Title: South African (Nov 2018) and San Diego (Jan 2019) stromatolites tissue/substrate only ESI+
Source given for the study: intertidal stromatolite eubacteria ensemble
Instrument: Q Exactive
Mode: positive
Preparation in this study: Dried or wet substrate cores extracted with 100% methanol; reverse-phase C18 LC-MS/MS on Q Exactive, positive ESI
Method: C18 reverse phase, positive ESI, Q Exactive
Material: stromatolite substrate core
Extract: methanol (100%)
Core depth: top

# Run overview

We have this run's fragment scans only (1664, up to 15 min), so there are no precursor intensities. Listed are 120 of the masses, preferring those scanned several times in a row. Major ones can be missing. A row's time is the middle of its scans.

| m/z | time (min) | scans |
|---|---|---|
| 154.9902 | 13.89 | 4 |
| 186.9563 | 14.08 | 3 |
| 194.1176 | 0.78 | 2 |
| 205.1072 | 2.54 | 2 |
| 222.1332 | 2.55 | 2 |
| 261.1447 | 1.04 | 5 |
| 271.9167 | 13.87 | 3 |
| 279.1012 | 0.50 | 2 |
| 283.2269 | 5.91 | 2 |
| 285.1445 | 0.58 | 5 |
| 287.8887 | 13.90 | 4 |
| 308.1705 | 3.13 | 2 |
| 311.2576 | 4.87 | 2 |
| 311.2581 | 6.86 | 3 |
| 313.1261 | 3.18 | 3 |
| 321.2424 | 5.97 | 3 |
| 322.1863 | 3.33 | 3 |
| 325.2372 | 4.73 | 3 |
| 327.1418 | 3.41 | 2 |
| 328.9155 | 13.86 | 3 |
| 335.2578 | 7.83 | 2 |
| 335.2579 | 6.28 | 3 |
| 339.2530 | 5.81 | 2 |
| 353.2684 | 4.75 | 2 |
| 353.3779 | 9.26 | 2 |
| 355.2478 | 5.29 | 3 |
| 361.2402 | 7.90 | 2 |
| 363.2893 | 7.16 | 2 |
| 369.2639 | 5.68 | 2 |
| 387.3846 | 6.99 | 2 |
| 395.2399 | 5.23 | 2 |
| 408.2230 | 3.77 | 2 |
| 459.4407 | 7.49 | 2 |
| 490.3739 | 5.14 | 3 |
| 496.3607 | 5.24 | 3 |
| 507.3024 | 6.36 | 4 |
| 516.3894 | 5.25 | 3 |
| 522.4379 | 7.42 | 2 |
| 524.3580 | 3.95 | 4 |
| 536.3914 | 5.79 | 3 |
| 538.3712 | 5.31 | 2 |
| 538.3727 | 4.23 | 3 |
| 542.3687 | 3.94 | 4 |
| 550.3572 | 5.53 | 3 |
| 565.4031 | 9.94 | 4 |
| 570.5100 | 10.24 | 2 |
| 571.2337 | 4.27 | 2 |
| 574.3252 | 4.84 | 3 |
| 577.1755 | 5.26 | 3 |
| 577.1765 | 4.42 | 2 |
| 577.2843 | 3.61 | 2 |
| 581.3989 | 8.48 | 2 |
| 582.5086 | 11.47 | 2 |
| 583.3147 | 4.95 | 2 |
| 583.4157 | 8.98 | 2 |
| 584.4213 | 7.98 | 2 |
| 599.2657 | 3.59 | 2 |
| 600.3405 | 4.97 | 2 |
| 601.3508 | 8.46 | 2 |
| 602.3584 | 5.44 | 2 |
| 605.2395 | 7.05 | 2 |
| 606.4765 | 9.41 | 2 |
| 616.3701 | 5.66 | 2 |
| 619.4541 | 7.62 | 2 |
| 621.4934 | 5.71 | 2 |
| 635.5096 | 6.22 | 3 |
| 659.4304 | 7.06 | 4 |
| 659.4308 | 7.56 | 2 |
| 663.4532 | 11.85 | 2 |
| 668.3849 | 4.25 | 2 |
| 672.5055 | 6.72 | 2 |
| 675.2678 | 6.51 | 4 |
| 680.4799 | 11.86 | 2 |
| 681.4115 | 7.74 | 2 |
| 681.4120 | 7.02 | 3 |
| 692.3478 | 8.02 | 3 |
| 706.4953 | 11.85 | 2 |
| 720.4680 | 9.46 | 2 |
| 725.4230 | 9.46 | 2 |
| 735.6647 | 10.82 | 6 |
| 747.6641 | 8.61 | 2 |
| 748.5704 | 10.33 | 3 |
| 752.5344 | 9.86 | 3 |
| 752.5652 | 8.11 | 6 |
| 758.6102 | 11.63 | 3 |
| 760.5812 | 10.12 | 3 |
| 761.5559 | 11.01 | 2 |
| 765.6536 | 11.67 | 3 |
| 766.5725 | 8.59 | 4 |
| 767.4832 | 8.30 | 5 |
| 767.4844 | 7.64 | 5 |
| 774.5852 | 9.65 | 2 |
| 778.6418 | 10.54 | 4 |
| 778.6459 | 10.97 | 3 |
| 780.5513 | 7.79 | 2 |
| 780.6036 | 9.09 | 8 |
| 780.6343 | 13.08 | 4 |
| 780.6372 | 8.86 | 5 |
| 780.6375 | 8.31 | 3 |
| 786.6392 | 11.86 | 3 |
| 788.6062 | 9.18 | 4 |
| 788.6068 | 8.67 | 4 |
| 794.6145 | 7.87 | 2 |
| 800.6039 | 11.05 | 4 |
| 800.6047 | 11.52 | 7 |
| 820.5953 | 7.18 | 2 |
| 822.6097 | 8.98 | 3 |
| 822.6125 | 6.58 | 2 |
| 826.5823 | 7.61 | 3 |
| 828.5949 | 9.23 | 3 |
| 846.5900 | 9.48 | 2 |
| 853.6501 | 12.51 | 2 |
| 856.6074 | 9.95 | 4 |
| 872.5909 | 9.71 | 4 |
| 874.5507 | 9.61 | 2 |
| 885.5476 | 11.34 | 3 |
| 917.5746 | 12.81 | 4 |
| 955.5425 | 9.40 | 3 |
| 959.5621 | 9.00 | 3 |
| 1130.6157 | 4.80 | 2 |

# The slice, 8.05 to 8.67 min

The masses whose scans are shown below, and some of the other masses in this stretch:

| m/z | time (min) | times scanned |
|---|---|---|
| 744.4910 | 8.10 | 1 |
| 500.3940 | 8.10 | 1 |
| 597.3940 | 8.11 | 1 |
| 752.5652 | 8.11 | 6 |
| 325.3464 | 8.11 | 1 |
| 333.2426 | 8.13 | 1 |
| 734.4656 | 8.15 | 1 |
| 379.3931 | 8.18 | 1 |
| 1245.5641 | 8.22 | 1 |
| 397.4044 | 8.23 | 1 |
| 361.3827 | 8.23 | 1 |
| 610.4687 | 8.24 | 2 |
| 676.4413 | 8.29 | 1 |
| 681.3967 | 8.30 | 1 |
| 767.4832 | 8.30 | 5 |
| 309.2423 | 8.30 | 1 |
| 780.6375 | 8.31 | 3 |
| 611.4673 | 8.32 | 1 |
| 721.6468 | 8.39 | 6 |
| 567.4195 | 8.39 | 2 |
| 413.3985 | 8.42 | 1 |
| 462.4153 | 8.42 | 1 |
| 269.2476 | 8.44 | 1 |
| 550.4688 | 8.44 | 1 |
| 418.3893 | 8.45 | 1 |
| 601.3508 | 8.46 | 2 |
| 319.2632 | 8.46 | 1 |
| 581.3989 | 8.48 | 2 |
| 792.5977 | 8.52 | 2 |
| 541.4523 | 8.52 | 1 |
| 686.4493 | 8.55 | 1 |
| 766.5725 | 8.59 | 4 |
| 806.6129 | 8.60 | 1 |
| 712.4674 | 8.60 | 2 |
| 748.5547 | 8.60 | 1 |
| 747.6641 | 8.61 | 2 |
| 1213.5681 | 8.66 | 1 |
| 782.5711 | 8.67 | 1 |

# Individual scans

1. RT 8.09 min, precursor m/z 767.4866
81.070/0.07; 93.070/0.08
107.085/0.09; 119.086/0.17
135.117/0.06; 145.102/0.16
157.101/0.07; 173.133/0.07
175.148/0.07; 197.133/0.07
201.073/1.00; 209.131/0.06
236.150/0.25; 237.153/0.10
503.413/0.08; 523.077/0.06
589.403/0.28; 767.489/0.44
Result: Ion C47H68NaO7+, likely [M+Na]+ of C47H68O7; structure open. (p = 0.89). Class: Prenol lipids.
Assigned peaks: 81.070 C6H9+; 93.070 C7H9+; 107.085 C8H11+; 119.086 C9H11+; 135.117 C10H15+; 145.102 C11H13+; 157.101 C12H13+; 173.133 C13H17+; 175.148 C13H19+; 197.133 C15H17+; 201.073 C7H14NaO5+; 589.403 C40H54NaO2+; 767.489 precursor

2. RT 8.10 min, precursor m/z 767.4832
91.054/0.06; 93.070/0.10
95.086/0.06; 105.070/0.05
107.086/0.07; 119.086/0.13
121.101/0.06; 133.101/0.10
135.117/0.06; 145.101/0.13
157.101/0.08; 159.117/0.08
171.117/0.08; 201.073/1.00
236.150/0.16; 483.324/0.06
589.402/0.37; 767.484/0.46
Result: Ion C47H68NaO7+, likely [M+Na]+ of C47H68O7; structure open. (p = 0.91). Class: Prenol lipids.
Assigned peaks: 91.054 C7H7+; 93.070 C7H9+; 95.086 C7H11+; 105.070 C8H9+; 107.086 C8H11+; 119.086 C9H11+; 121.101 C9H13+; 133.101 C10H13+; 135.117 C10H15+; 145.101 C11H13+; 157.101 C12H13+; 159.117 C12H15+; 171.117 C13H15+; 201.073 C7H14NaO5+; 589.402 C40H54NaO2+; 767.484 precursor

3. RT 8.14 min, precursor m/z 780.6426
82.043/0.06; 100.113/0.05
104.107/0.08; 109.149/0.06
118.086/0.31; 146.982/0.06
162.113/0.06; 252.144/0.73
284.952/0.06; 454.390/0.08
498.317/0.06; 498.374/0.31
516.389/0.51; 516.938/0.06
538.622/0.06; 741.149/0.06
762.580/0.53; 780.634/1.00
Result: Low-mass fragments fit 162.113 C7H16NO3+, 118.086 C5H12NO2+, 104.107 C5H14NO+, 100.113 C6H14N+. Formula: undetermined. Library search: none.

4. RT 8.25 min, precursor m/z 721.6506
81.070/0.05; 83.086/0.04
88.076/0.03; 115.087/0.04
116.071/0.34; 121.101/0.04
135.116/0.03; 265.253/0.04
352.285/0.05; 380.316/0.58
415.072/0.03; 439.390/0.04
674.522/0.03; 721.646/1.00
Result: Low-mass fragments fit 121.101 C9H13+, 116.071 C5H10NO2+, 115.087 C5H11N2O+, 88.076 C4H10NO+, 83.086 C6H11+, 81.070 C6H9+. Formula: undetermined. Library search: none.

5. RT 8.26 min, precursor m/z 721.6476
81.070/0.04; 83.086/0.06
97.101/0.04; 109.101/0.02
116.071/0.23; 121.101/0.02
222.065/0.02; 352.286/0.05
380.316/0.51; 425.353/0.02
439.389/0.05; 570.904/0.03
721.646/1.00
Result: Low-mass fragments fit 116.071 C5H10NO2+, 97.101 C7H13+, 83.086 C6H11+, 81.070 C6H9+. Candidate ion formulas, none certain: C44H85N2O5+, score 0.12. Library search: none.

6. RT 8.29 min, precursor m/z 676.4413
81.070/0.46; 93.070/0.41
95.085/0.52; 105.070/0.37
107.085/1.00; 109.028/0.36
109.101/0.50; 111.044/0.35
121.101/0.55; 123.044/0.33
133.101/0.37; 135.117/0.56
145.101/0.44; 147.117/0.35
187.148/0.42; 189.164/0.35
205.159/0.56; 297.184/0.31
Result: Best ion formula, uncertain: C38H62NO9+. (p = 0.59).
Assigned peaks: 81.070 C6H9+; 93.070 C7H9+; 95.085 C7H11+; 105.070 C8H9+; 107.085 C8H11+; 109.028 C6H5O2+; 109.101 C8H13+; 111.044 C6H7O2+; 121.101 C9H13+; 123.044 C7H7O2+; 133.101 C10H13+; 135.117 C10H15+; 145.101 C11H13+; 147.117 C11H15+; 187.148 C14H19+; 189.164 C14H21+; 205.159 C14H21O+; 297.184 C20H25O2+

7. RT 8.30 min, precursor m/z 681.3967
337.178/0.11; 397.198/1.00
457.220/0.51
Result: Candidate ion formulas, none certain: C38H58NaO9+, score 0.54. Top candidate: [M+Na]+ of C38H58O9. If C38H58NaO9+: fragment formulas: 457.220 C24H34NaO7+, 397.198 C22H30NaO5+, 337.178 C20H26NaO3+. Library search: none.

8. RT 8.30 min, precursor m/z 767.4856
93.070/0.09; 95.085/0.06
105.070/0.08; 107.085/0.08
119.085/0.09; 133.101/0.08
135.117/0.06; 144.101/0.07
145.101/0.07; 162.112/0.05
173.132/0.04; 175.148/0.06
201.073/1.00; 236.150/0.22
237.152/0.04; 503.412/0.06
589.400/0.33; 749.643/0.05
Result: Ion C47H68NaO7+, likely [M+Na]+ of C47H68O7; structure open. (p = 0.89). Class: Prenol lipids.
Assigned peaks: 93.070 C7H9+; 95.085 C7H11+; 105.070 C8H9+; 107.085 C8H11+; 119.085 C9H11+; 133.101 C10H13+; 135.117 C10H15+; 145.101 C11H13+; 173.132 C13H17+; 175.148 C13H19+; 201.073 C7H14NaO5+; 589.400 C40H54NaO2+

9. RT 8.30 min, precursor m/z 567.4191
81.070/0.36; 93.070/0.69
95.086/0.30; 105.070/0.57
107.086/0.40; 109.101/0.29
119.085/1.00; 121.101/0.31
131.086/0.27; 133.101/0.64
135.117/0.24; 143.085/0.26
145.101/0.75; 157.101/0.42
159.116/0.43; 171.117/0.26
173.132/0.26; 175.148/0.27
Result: Ion C40H55O2+, likely [M+H]+ of C40H54O2; structure open. (p = 0.85). Class: Prenol lipids.
Structure candidates for C40H54O2 [M+H]+, most likely first: 0.11 Diatoxanthin, CC(C#CC1=C(C)CC(O)CC1(C)C)=CC=CC(C)=CC=CC=C(C)C=CC=C(C)C=CC1=C(C)CC(O)CC1(C)C; 0.89 other
Assigned peaks: 81.070 C6H9+; 93.070 C7H9+; 95.086 C7H11+; 105.070 C8H9+; 107.086 C8H11+; 109.101 C8H13+; 119.085 C9H11+; 121.101 C9H13+; 131.086 C10H11+; 133.101 C10H13+; 135.117 C10H15+; 143.085 C11H11+; 145.101 C11H13+; 157.101 C12H13+; 159.116 C12H15+; 171.117 C13H15+; 173.132 C13H17+; 175.148 C13H19+

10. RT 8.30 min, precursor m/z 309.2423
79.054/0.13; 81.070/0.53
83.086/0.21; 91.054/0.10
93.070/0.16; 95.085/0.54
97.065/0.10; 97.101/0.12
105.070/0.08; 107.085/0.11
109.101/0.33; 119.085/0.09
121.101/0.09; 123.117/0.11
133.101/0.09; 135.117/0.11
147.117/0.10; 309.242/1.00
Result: Ion formula C19H33O3+; adduct and structure open. May be an in-source fragment. (p = 1.00).
Assigned peaks: 79.054 C6H7+; 81.070 C6H9+; 83.086 C6H11+; 91.054 C7H7+; 93.070 C7H9+; 95.085 C7H11+; 97.065 C6H9O+; 97.101 C7H13+; 105.070 C8H9+; 107.085 C8H11+; 109.101 C8H13+; 119.085 C9H11+; 121.101 C9H13+; 123.117 C9H15+; 133.101 C10H13+; 135.117 C10H15+; 147.117 C11H15+; 309.242 precursor

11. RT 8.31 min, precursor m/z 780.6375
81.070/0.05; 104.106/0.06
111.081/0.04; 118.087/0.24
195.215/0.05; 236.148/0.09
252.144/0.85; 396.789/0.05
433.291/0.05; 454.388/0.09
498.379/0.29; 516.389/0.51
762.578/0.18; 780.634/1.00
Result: Best ion formula, uncertain: C46H86NO8+. (p = 0.62).
Assigned peaks: 81.070 C6H9+; 104.106 C5H14NO+; 111.081 C7H11O+; 118.087 C5H12NO2+; 236.148 C10H22NO5+; 252.144 C10H22NO6+; 454.388 C27H52NO4+; 498.379 C28H52NO6+; 516.389 C28H54NO7+; 780.634 precursor

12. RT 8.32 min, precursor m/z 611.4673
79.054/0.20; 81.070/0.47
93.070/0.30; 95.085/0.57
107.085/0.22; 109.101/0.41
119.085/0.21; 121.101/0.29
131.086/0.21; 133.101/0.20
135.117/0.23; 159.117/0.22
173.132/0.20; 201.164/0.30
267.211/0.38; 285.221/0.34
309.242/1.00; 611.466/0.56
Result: Ion C39H63O5+, likely [M+H]+ of C39H62O5; structure open. (p = 0.82). Class: Glycerolipids.
Assigned peaks: 79.054 C6H7+; 81.070 C6H9+; 93.070 C7H9+; 95.085 C7H11+; 107.085 C8H11+; 109.101 C8H13+; 119.085 C9H11+; 121.101 C9H13+; 131.086 C10H11+; 133.101 C10H13+; 135.117 C10H15+; 159.117 C12H15+; 173.132 C13H17+; 201.164 C15H21+; 267.211 C20H27+; 285.221 C20H29O+; 309.242 C19H33O3+; 611.466 precursor

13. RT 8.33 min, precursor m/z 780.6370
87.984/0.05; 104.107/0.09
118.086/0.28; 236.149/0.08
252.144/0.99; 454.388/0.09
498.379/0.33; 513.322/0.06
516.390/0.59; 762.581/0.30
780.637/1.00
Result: Low-mass fragments fit 118.086 C5H12NO2+, 104.107 C5H14NO+. Formula: undetermined. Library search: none.

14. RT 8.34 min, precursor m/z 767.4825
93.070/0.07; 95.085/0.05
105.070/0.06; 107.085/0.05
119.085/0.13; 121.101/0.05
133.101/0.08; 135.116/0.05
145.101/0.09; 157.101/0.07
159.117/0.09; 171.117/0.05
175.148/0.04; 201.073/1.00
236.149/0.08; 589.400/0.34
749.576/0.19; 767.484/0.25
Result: Ion C47H68NaO7+, likely [M+Na]+ of C47H68O7; structure open. (p = 0.91). Class: Prenol lipids.
Assigned peaks: 93.070 C7H9+; 95.085 C7H11+; 105.070 C8H9+; 107.085 C8H11+; 119.085 C9H11+; 121.101 C9H13+; 133.101 C10H13+; 135.116 C10H15+; 145.101 C11H13+; 157.101 C12H13+; 159.117 C12H15+; 171.117 C13H15+; 175.148 C13H19+; 201.073 C7H14NaO5+; 589.400 C40H54NaO2+; 767.484 precursor

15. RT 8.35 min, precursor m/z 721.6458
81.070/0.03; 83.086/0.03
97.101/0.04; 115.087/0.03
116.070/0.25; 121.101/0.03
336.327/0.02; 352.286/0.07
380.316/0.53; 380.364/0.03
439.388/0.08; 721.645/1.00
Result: Low-mass fragments fit 121.101 C9H13+, 116.070 C5H10NO2+, 115.087 C5H11N2O+, 97.101 C7H13+, 83.086 C6H11+, 81.070 C6H9+. Candidate ion formulas, none certain: C44H85N2O5+, score 0.39. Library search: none.

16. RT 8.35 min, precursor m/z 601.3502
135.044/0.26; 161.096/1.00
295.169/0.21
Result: Candidate ion formulas, none certain: C31H54O9P+, score 0.60; C38H49O6+, score 0.11. Top candidate: [M+H]+ of C31H53O9P. If C31H54O9P+: peaks explained: 295.169 C20H23O2+, 161.096 C11H13O+, 135.044 C8H7O2+. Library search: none.

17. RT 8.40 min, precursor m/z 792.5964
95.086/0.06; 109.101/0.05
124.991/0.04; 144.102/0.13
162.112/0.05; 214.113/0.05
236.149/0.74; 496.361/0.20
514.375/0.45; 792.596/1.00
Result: Low-mass fragments fit 162.112 C7H16NO3+, 109.101 C8H13+, 95.086 C7H11+. Formula: undetermined. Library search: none.

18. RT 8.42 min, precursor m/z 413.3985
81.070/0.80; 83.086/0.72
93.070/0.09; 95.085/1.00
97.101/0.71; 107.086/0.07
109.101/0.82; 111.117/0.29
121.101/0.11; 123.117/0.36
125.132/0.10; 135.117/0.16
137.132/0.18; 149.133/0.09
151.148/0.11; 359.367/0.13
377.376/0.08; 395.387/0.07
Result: Ion C26H53O3+, likely [M+H]+ of C26H52O3; structure open. (p = 0.86).
Assigned peaks: 81.070 C6H9+; 83.086 C6H11+; 93.070 C7H9+; 95.085 C7H11+; 97.101 C7H13+; 107.086 C8H11+; 109.101 C8H13+; 111.117 C8H15+; 121.101 C9H13+; 123.117 C9H15+; 125.132 C9H17+; 135.117 C10H15+; 137.132 C10H17+; 149.133 C11H17+; 151.148 C11H19+; 359.367 C26H47+; 395.387 C26H51O2+

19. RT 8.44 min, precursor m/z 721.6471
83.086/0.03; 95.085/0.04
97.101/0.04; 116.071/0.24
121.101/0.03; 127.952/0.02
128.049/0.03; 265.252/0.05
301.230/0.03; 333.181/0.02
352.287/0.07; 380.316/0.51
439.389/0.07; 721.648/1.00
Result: Low-mass fragments fit 128.049 C9H6N+, 116.071 C5H10NO2+, 97.101 C7H13+, 95.085 C7H11+, 83.086 C6H11+. Candidate ion formulas, none certain: C44H85N2O5+, score 0.11. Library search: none.

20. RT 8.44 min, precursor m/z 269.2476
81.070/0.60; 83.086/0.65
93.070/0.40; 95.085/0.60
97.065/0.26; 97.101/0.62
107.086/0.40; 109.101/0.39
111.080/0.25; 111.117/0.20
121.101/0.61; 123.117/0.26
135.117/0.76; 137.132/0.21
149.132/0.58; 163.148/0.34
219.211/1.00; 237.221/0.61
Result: Ion formula C17H33O2+; adduct and structure open. (p = 1.00). Class: Fatty Acyls.
Structure candidates for C17H34O3 [M+H-H2O]+, most likely first: 0.07 methyl 7-hydroxyhexadecanoate, CCCCCCCCCC(O)CCCCCC(=O)OC; 0.07 methyl 10-hydroxyhexadecanoate, CCCCCCC(O)CCCCCCCCC(=O)OC; 0.06 methyl 8-hydroxyhexadecanoate, CCCCCCCCC(O)CCCCCCC(=O)OC; 0.05 methyl 6-hydroxyhexadecanoate, CCCCCCCCCCC(O)CCCCC(=O)OC; 0.03 methyl 9-hydroxyhexadecanoate, CCCCCCCC(O)CCCCCCCC(=O)OC; 0.72 other
Assigned peaks: 81.070 C6H9+; 83.086 C6H11+; 93.070 C7H9+; 95.085 C7H11+; 97.065 C6H9O+; 97.101 C7H13+; 107.086 C8H11+; 109.101 C8H13+; 111.080 C7H11O+; 111.117 C8H15+; 121.101 C9H13+; 123.117 C9H15+; 135.117 C10H15+; 137.132 C10H17+; 219.211 C16H27+; 237.221 C16H29O+

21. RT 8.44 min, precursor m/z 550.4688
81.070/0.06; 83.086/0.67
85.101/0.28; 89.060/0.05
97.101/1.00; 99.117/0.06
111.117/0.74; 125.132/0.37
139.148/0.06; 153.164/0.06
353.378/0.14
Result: Ion C30H64NO7+, likely [M+NH4]+ of C30H60O7; structure open. (p = 0.84).
Assigned peaks: 81.070 C6H9+; 83.086 C6H11+; 85.101 C6H13+; 97.101 C7H13+; 99.117 C7H15+; 111.117 C8H15+; 125.132 C9H17+; 139.148 C10H19+; 153.164 C11H21+; 353.378 C24H49O+

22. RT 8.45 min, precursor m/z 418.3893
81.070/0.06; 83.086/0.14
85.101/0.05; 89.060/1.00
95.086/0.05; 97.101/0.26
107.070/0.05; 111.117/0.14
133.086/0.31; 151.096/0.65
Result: Ion C24H52NO4+, likely [M+NH4]+ of C24H48O4; structure open. (p = 0.98). Class: Organooxygen compounds.
Structure candidates for C24H48O4 [M+NH4]+, most likely first: 0.44 2-[2-[2-[(Z)-octadec-9-enoxy]ethoxy]ethoxy]ethanol, CCCCCCCCC=CCCCCCCCCOCCOCCOCCO; 0.56 other
Assigned peaks: 81.070 C6H9+; 83.086 C6H11+; 85.101 C6H13+; 95.086 C7H11+; 97.101 C7H13+; 107.070 C4H11O3+; 111.117 C8H15+; 151.096 C6H15O4+

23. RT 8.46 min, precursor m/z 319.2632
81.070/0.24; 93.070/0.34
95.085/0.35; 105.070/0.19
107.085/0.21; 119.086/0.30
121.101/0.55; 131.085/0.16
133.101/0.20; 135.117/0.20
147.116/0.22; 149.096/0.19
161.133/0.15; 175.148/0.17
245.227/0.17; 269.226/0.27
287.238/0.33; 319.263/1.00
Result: Tentatively the lipid FA 20:4 methyl ester (C21H34O2, [M+H]+). (p = 0.55).
Assigned peaks: 81.070 C6H9+; 93.070 C7H9+; 95.085 C7H11+; 105.070 C8H9+; 107.085 C8H11+; 119.086 C9H11+; 121.101 C9H13+; 131.085 C10H11+; 133.101 C10H13+; 135.117 C10H15+; 147.116 C11H15+; 149.096 C10H13O+; 161.133 C12H17+; 175.148 C13H19+; 245.227 C18H29+; 269.226 C20H29+; 287.238 C20H31O+; 319.263 precursor

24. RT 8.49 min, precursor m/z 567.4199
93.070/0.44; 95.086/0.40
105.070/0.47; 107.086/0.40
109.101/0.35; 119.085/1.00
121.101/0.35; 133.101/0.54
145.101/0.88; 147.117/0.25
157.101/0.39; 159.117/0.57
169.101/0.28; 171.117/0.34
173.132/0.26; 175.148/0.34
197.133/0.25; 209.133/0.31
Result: Ion formula C40H55O2+; adduct and structure open. (p = 1.00). Class: Prenol lipids.
Assigned peaks: 93.070 C7H9+; 95.086 C7H11+; 105.070 C8H9+; 107.086 C8H11+; 109.101 C8H13+; 119.085 C9H11+; 121.101 C9H13+; 133.101 C10H13+; 145.101 C11H13+; 147.117 C11H15+; 157.101 C12H13+; 159.117 C12H15+; 169.101 C13H13+; 171.117 C13H15+; 173.132 C13H17+; 175.148 C13H19+; 197.133 C15H17+; 209.133 C16H17+

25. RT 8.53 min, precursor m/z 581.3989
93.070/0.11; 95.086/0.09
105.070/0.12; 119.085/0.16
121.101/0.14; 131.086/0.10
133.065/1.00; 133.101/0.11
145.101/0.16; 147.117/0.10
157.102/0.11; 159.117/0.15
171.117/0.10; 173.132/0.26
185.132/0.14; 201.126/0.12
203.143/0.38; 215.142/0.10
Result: Ion C40H53O3+, likely [M+H]+ of C40H52O3; structure open. (p = 0.94). Class: Prenol lipids.
Structure candidates for C40H52O3 [M+H]+, most likely first: 0.15 Phoenicoxanthin, CC(C=CC=C(C)C=CC1=C(C)C(=O)CCC1(C)C)=CC=CC=C(C)C=CC=C(C)C=CC1=C(C)C(=O)C(O)CC1(C)C; 0.85 other
Assigned peaks: 93.070 C7H9+; 95.086 C7H11+; 105.070 C8H9+; 119.085 C9H11+; 121.101 C9H13+; 131.086 C10H11+; 133.065 C9H9O+; 133.101 C10H13+; 145.101 C11H13+; 147.117 C11H15+; 157.102 C12H13+; 159.117 C12H15+; 171.117 C13H15+; 173.132 C13H17+; 185.132 C14H17+; 201.126 C14H17O+; 203.143 C14H19O+; 215.142 C15H19O+

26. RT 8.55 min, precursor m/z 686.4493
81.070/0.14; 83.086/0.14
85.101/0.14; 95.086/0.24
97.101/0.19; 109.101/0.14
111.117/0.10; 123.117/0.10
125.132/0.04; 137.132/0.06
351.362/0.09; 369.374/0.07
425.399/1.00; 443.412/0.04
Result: Low-mass fragments fit 137.132 C10H17+, 123.117 C9H15+, 111.117 C8H15+, 109.101 C8H13+, 97.101 C7H13+, 95.086 C7H11+, 85.101 C6H13+, 83.086 C6H11+, 81.070 C6H9+. Candidate ion formulas, none certain: C36H64NO11+, score 0.16. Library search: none.

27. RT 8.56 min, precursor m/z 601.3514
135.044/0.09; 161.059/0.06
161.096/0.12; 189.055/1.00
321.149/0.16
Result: Candidate ion formulas, none certain: C38H49O6+, score 0.65. Top candidate: [M+H]+ of C38H48O6. If C38H49O6+: assigned ions: 321.149 C21H21O3+, 189.055 C11H9O3+, 161.096 C11H13O+, 161.059 C10H9O2+, 135.044 C8H7O2+. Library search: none.

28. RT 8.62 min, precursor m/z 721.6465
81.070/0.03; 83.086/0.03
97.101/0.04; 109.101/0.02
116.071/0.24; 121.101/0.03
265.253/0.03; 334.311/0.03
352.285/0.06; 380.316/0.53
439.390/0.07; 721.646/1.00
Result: Low-mass fragments fit 116.071 C5H10NO2+, 97.101 C7H13+, 83.086 C6H11+, 81.070 C6H9+. Candidate ion formulas, none certain: C44H85N2O5+, score 0.38. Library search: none.

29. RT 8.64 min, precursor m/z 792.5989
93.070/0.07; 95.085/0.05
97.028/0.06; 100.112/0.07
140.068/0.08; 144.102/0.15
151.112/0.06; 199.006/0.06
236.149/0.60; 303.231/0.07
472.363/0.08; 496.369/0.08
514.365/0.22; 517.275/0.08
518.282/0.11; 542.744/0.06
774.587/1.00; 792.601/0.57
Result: Neutral losses: H2O to 774.587. Low-mass fragments fit 151.112 C10H15O+, 144.102 C7H14NO2+, 100.112 C6H14N+, 97.028 C5H5O2+, 95.085 C7H11+, 93.070 C7H9+. Formula: undetermined. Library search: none.

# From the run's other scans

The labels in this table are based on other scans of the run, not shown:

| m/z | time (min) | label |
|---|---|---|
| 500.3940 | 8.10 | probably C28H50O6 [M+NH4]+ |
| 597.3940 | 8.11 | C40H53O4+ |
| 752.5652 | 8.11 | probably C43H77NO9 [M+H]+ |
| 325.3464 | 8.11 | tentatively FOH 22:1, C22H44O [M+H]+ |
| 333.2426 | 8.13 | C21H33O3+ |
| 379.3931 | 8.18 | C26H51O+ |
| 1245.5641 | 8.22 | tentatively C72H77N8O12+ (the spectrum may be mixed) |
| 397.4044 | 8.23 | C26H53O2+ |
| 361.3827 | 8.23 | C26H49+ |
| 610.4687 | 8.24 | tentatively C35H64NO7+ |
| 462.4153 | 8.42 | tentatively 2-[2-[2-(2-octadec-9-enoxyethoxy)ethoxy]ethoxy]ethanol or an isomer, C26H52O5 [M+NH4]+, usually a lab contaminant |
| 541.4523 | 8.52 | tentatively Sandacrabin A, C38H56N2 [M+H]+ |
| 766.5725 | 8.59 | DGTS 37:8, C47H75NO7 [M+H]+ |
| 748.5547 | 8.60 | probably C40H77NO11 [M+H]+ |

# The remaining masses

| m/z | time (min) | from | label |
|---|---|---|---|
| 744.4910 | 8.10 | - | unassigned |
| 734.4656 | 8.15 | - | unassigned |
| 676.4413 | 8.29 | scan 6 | tentatively C38H62NO9+ |
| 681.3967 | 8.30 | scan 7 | unassigned |
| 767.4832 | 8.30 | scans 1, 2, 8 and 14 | probably C47H68O7 [M+Na]+ |
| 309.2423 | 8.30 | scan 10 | C19H33O3+ |
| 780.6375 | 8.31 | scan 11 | tentatively C46H86NO8+ |
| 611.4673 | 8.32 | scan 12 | probably C39H62O5 [M+H]+ |
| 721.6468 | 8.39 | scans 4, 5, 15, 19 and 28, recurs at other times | unassigned (perhaps background, or a peak's tail) |
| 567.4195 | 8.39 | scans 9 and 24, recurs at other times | probably C40H54O2 [M+H]+ (perhaps background, or a peak's tail) |
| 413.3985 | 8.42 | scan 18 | probably C26H52O3 [M+H]+ |
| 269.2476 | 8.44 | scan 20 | C17H33O2+ |
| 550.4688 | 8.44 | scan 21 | probably C30H60O7 [M+NH4]+ |
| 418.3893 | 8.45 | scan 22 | probably C24H48O4 [M+NH4]+ |
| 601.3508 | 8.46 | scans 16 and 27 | unassigned |
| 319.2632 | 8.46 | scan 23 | tentatively FA 20:4 methyl ester, C21H34O2 [M+H]+ |
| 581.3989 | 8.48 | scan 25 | probably C40H52O3 [M+H]+ |
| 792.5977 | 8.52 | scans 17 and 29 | unassigned |
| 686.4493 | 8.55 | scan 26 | unassigned |
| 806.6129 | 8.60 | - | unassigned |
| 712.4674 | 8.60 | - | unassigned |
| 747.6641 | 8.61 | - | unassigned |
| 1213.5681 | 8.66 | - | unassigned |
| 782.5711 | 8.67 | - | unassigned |